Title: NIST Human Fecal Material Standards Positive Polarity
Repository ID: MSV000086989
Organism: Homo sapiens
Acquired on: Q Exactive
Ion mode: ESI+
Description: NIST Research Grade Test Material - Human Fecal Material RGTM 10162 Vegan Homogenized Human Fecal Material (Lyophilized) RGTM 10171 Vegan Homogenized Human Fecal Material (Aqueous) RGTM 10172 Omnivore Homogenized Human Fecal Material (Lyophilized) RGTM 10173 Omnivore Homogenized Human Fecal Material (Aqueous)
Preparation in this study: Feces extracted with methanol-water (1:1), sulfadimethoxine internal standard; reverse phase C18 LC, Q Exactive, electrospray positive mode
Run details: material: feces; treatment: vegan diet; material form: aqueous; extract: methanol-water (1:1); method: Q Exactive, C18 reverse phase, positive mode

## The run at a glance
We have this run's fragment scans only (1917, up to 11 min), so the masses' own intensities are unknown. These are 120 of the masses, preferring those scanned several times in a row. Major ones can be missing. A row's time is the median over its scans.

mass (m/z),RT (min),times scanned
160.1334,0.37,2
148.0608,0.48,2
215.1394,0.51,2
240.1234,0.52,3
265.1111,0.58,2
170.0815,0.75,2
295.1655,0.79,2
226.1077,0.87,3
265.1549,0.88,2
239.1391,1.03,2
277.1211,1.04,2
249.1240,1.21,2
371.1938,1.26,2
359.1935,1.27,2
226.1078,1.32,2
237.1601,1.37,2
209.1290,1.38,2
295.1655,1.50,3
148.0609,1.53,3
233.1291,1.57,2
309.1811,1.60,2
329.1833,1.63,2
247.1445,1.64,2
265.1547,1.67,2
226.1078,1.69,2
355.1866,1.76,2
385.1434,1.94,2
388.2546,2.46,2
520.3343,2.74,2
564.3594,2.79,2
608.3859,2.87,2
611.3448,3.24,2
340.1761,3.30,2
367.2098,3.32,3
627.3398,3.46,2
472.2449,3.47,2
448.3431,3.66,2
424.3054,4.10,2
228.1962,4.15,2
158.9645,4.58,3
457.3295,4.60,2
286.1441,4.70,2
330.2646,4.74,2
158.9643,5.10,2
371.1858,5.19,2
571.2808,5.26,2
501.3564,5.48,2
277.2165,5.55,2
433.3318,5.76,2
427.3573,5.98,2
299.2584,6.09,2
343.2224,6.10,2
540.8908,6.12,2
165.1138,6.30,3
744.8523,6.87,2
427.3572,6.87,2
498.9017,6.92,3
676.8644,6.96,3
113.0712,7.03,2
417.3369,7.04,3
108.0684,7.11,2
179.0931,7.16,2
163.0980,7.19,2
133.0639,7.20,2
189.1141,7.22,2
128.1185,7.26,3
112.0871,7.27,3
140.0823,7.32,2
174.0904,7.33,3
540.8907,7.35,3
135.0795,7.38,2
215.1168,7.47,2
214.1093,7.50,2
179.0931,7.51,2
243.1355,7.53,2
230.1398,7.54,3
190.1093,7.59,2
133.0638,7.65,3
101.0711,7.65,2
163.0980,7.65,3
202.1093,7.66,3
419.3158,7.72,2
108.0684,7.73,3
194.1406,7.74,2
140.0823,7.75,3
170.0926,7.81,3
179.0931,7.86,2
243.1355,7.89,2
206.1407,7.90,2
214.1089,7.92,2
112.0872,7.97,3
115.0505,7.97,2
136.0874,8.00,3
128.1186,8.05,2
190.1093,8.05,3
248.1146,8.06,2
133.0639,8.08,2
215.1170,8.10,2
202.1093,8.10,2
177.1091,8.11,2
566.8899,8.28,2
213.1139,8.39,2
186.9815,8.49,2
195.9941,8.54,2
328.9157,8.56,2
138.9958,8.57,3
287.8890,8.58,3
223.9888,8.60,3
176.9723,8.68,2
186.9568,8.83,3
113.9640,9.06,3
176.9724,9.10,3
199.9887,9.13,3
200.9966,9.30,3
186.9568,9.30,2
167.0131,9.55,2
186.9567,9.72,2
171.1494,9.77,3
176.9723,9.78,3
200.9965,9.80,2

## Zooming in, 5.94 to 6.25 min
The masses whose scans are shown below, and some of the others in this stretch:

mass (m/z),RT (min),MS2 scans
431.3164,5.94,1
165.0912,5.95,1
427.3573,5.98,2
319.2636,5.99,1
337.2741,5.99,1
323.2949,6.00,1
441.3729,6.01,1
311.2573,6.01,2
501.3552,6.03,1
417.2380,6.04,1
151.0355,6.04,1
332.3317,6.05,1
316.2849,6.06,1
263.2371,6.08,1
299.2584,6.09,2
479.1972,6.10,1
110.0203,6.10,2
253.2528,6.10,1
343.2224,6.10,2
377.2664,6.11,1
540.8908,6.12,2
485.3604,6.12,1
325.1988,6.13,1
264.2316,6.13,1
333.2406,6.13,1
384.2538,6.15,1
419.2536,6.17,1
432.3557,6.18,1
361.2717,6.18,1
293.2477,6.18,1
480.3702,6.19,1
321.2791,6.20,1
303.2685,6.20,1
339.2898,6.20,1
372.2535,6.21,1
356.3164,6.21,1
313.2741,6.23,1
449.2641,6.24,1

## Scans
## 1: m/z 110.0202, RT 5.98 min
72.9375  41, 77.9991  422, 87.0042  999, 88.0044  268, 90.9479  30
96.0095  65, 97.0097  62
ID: Reads as inorganic or metal-containing ion. This scan alone may not settle the call. (p = 0.89)

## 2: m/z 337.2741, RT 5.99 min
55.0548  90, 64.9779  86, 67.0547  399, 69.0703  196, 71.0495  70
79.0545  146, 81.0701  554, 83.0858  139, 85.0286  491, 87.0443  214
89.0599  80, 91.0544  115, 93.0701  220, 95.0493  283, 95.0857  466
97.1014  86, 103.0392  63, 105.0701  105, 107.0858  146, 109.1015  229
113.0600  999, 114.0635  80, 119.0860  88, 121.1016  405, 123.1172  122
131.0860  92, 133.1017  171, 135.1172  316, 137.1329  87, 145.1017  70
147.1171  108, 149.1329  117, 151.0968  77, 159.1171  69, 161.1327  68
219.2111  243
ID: The ion is C21H37O3+. (p = 0.99).
Assigned peaks: 55.0548 = C4H7+; 67.0547 = C5H7+; 69.0703 = C5H9+; 71.0495 = C4H7O+; 79.0545 = C6H7+; 81.0701 = C6H9+; 83.0858 = C6H11+; 85.0286 = C4H5O2+; 87.0443 = C4H7O2+; 91.0544 = C7H7+; 93.0701 = C7H9+; 95.0493 = C6H7O+; 95.0857 = C7H11+; 97.1014 = C7H13+; 103.0392 = C4H7O3+; 105.0701 = C8H9+; 107.0858 = C8H11+; 109.1015 = C8H13+; 113.0600 = C6H9O2+; 119.0860 = C9H11+; 121.1016 = C9H13+; 123.1172 = C9H15+; 131.0860 = C10H11+; 133.1017 = C10H13+; 135.1172 = C10H15+; 137.1329 = C10H17+; 145.1017 = C11H13+; 147.1171 = C11H15+; 149.1329 = C11H17+; 159.1171 = C12H15+; 161.1327 = C12H17+; 219.2111 = C16H27+

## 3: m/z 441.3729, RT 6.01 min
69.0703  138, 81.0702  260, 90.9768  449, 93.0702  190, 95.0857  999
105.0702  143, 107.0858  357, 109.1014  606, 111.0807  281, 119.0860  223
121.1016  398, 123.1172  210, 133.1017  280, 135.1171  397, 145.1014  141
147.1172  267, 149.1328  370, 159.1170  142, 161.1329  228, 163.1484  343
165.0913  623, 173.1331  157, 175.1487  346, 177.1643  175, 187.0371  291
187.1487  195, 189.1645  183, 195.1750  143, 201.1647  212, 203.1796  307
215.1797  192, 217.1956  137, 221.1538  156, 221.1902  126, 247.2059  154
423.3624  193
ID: Mass differences fit H2O to 423.3624. By mass alone: 173.1331 C13H17+, 163.1484 C12H19+, 161.1329 C12H17+, 159.1170 C12H15+, 149.1328 C11H17+, 147.1172 C11H15+, 145.1014 C11H13+, 135.1171 C10H15+, 133.1017 C10H13+, 123.1172 C9H15+, 121.1016 C9H13+, 119.0860 C9H11+, 111.0807 C7H11O+, 109.1014 C8H13+, 107.0858 C8H11+, 105.0702 C8H9+, 95.0857 C7H11+, 93.0702 C7H9+, 81.0702 C6H9+, 69.0703 C5H9+. No confident formula. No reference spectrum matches.

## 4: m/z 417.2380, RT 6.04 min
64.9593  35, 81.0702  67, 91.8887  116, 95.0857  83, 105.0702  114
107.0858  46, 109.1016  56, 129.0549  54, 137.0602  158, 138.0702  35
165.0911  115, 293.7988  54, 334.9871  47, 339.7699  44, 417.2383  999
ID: By mass alone: 137.0602 C8H9O2+, 129.0549 C6H9O3+, 109.1016 C8H13+, 107.0858 C8H11+, 105.0702 C8H9+, 95.0857 C7H11+, 81.0702 C6H9+. No confident formula. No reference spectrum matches.

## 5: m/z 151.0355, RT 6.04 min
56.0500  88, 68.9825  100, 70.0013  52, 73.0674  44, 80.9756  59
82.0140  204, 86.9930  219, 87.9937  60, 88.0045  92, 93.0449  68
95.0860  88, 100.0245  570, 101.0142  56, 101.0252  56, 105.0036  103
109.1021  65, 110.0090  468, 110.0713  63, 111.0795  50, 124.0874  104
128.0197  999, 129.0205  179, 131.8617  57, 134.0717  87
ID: Probably not a sample metabolite as such: magnesium adduct ion, MgC5H7N2O2+. (p = 0.79)

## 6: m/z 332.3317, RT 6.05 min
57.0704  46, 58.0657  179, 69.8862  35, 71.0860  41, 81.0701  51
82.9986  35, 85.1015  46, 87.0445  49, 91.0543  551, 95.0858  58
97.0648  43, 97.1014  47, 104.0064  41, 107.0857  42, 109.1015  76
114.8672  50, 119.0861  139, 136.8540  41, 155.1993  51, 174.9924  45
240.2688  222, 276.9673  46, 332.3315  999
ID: Likely Benzyl-dimethyl-tetradecylammonium, CCCCCCCCCCCCCC[N+](C)(C)Cc1ccccc1 or a close isomer (C23H42N, [M]+). (p = 0.87). Likely class: Benzene and substituted derivatives.
Assigned peaks: 57.0704 = C4H9+; 58.0657 = C3H8N+; 71.0860 = C5H11+; 81.0701 = C6H9+; 85.1015 = C6H13+; 91.0543 = C7H7+; 95.0858 = C7H11+; 97.1014 = C7H13+; 107.0857 = C8H11+; 109.1015 = C8H13+; 119.0861 = C9H11+; 240.2688 = C16H34N+ loss of C7H8; 332.3315 = C23H42N+ (precursor)

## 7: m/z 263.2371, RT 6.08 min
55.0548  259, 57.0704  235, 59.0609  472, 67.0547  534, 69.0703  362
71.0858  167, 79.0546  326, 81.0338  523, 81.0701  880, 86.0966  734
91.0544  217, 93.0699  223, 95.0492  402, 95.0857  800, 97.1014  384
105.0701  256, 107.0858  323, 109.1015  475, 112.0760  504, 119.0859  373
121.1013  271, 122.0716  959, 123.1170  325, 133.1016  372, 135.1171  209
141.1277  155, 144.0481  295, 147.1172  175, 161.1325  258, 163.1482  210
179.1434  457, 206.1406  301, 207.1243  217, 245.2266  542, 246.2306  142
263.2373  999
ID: Mass differences fit H2O to 245.2266. By mass alone: 163.1482 C12H19+, 161.1325 C12H17+, 147.1172 C11H15+, 141.1277 C9H17O+, 135.1171 C10H15+, 133.1016 C10H13+, 123.1170 C9H15+, 121.1013 C9H13+, 119.0859 C9H11+, 109.1015 C8H13+, 107.0858 C8H11+, 105.0701 C8H9+, 97.1014 C7H13+, 95.0857 C7H11+, 95.0492 C6H7O+, 93.0699 C7H9+, 91.0544 C7H7+, 81.0701 C6H9+, 81.0338 C5H5O+, 79.0546 C6H7+, 71.0858 C5H11+, 69.0703 C5H9+, 67.0547 C5H7+, 59.0609 C2H7N2+, 57.0704 C4H9+, 55.0548 C4H7+. Often a marker: 91.0544 (benzyl or tropylium); isomers are possible. No confident formula. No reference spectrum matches.

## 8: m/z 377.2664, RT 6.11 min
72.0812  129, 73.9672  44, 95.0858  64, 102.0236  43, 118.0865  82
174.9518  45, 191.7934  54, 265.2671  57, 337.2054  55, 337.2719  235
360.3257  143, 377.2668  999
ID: By mass alone: 118.0865 C5H12NO2+, 95.0858 C7H11+, 72.0812 C4H10N+. No confident formula. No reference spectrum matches.

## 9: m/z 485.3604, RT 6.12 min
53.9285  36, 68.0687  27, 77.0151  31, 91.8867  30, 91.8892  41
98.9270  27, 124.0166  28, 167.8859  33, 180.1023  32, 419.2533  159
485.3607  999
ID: Tentative composition C29H50NaO4+. Another ion of the same compound would help confirm this.

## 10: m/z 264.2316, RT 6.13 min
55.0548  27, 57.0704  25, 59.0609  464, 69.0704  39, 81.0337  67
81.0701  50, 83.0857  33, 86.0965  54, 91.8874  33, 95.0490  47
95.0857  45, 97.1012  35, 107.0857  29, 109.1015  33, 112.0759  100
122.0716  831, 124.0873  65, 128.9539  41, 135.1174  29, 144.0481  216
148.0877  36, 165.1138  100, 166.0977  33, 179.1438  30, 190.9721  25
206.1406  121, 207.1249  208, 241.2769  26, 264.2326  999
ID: By mass alone: 112.0759 C6H10NO+, 95.0857 C7H11+, 95.0490 C6H7O+, 86.0965 C5H12N+, 81.0701 C6H9+, 81.0337 C5H5O+, 59.0609 C2H7N2+. No confident formula. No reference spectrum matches.

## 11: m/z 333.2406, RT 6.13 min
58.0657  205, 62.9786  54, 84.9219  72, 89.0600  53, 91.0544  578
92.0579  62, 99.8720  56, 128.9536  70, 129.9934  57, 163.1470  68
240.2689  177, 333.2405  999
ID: Tentative composition C19H34NaO3+. This scan alone may not settle the call. (p = 0.72).
Assigned peaks: 91.0544 = C7H7+; 333.2405 = C19H34NaO3+ (precursor)

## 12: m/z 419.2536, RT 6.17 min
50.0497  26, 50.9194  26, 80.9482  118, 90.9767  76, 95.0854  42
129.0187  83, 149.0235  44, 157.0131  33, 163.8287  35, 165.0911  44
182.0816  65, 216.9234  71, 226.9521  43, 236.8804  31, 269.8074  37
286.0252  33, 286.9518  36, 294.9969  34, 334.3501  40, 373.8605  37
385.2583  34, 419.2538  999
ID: By mass alone: 129.0187 C5H5O4+, 95.0854 C7H11+. No confident formula. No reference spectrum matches.

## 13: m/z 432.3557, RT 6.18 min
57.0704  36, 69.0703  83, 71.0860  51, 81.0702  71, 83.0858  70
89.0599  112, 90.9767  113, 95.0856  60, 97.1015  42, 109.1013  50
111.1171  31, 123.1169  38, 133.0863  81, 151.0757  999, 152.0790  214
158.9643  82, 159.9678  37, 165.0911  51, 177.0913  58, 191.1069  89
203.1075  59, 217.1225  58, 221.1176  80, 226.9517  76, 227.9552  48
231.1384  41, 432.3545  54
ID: By mass alone: 133.0863 C6H13O3+, 109.1013 C8H13+, 95.0856 C7H11+, 89.0599 C4H9O2+, 83.0858 C6H11+, 81.0702 C6H9+, 71.0860 C5H11+, 69.0703 C5H9+. No confident formula. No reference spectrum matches.

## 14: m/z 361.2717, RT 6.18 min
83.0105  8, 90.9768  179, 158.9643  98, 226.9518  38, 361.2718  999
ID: The ion is C21H38NaO3+. Another ion of the same compound would help confirm this.

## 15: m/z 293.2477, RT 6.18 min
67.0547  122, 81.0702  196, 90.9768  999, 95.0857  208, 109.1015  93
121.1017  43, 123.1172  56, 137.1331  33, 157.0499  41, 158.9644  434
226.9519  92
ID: The ion is C19H33O2+. Some main peaks are unassigned, so the spectrum may be mixed.

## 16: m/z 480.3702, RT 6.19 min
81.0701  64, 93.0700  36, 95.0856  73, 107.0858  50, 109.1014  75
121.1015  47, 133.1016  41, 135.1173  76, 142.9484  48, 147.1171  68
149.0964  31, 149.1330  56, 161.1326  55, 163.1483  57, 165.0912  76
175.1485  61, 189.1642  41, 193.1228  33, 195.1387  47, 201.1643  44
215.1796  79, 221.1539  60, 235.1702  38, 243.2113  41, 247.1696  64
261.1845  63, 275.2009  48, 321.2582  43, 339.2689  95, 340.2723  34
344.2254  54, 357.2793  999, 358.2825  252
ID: Tentative composition C28H50NO5+. Some main peaks are unassigned, so the spectrum may be mixed.

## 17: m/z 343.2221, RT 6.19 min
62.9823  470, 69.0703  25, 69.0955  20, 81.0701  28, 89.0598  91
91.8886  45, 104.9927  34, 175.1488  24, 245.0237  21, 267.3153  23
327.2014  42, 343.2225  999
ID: By mass alone: 89.0598 C4H9O2+, 81.0701 C6H9+, 69.0703 C5H9+. Often a marker: 89.0598 (polyethylene glycol unit); isomers are possible. No confident formula. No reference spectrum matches.

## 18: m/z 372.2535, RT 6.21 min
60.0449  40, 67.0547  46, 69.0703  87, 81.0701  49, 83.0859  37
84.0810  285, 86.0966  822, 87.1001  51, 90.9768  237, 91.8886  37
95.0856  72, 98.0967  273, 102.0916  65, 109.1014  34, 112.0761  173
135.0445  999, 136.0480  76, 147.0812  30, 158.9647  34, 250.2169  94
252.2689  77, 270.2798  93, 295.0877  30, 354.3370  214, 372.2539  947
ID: Ion C23H34NO3+, likely [M+H]+ of C23H33NO3; structure open. (p = 0.99). Likely class: Benzodioxoles.
Chance of each structure for C23H33NO3 [M+H]+: 11-(1,3-benzodioxol-5-yl)-1-piperidin-1-ylundec-10-en-1-one, O=C(CCCCCCCCC=Cc1ccc2c(c1)OCO2)N1CCCCC1 (in silico) 0.18; not listed 0.82
Assigned peaks: 67.0547 = C5H7+; 69.0703 = C5H9+; 81.0701 = C6H9+; 84.0810 = C5H10N+; 86.0966 = C5H12N+; 95.0856 = C7H11+; 98.0967 = C6H12N+; 102.0916 = C5H12NO+; 112.0761 = C6H10NO+; 135.0445 = C8H7O2+; 250.2169 = C16H28NO+; 372.2539 = C23H34NO3+ (precursor)

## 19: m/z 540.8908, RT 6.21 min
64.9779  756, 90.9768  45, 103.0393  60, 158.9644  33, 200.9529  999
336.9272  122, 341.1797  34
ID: Reads as inorganic or metal-containing ion. (p = 0.80)

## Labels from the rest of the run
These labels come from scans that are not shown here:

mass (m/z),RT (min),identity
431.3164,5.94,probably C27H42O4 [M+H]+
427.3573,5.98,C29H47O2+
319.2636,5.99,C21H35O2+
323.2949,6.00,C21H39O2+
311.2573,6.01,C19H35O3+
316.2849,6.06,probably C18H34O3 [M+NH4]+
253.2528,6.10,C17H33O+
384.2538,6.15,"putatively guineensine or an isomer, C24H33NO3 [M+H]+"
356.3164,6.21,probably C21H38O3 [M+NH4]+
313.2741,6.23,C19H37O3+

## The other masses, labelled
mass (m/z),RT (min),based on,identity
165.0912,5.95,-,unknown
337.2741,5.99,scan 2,C21H37O3+
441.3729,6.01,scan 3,unknown
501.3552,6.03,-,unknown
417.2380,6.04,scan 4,unknown
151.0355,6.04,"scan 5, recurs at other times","probably a magnesium adduct ion (perhaps background, or a peak's tail)"
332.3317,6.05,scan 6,"likely Benzyl-dimethyl-tetradecylammonium or an isomer, C23H42N [M]+, usually a lab contaminant"
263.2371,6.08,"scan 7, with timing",probably [M+H-2H2O]+ of the molecule that gives 316.2849 (C18H34O3)
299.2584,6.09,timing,probably [M+H]+ of the molecule that gives 316.2849 (C18H34O3)
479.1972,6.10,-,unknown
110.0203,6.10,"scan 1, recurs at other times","probably an inorganic or metal-containing ion (perhaps background, or a peak's tail)"
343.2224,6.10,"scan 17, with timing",probably [M+2Na-H]+ of the molecule that gives 316.2849 (C18H34O3)
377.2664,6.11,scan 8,unknown
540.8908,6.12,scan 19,probably an inorganic or metal-containing ion
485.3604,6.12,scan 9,tentatively C29H50NaO4+
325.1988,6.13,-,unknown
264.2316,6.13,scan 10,unknown
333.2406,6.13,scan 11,tentatively C19H34NaO3+
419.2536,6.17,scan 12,unknown
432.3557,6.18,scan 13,unknown
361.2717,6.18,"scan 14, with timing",probably [M+Na]+ of the molecule that gives 356.3164 (C21H38O3)
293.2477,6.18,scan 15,probably C19H33O2+ (the spectrum may be mixed)
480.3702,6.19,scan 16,tentatively C28H50NO5+ (the spectrum may be mixed)
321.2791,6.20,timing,probably [M+H-H2O]+ of the molecule that gives 356.3164 (C21H38O3)
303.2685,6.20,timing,probably [M+H-2H2O]+ of the molecule that gives 356.3164 (C21H38O3)
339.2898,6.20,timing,probably [M+H]+ of the molecule that gives 356.3164 (C21H38O3)
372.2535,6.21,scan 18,probably C23H33NO3 [M+H]+
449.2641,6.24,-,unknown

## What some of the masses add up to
- At 6.06 min, 4 masses probably come from one molecule, C18H34O3: 316.2849 [M+NH4]+, 299.2584 [M+H]+, 263.2371 [M+H-2H2O]+ and 343.2224 [M+2Na-H]+.
- At 6.21 min, 5 masses probably come from one molecule, C21H38O3: 356.3164 [M+NH4]+, 339.2898 [M+H]+, 361.2717 [M+Na]+, 321.2791 [M+H-H2O]+ and 303.2685 [M+H-2H2O]+.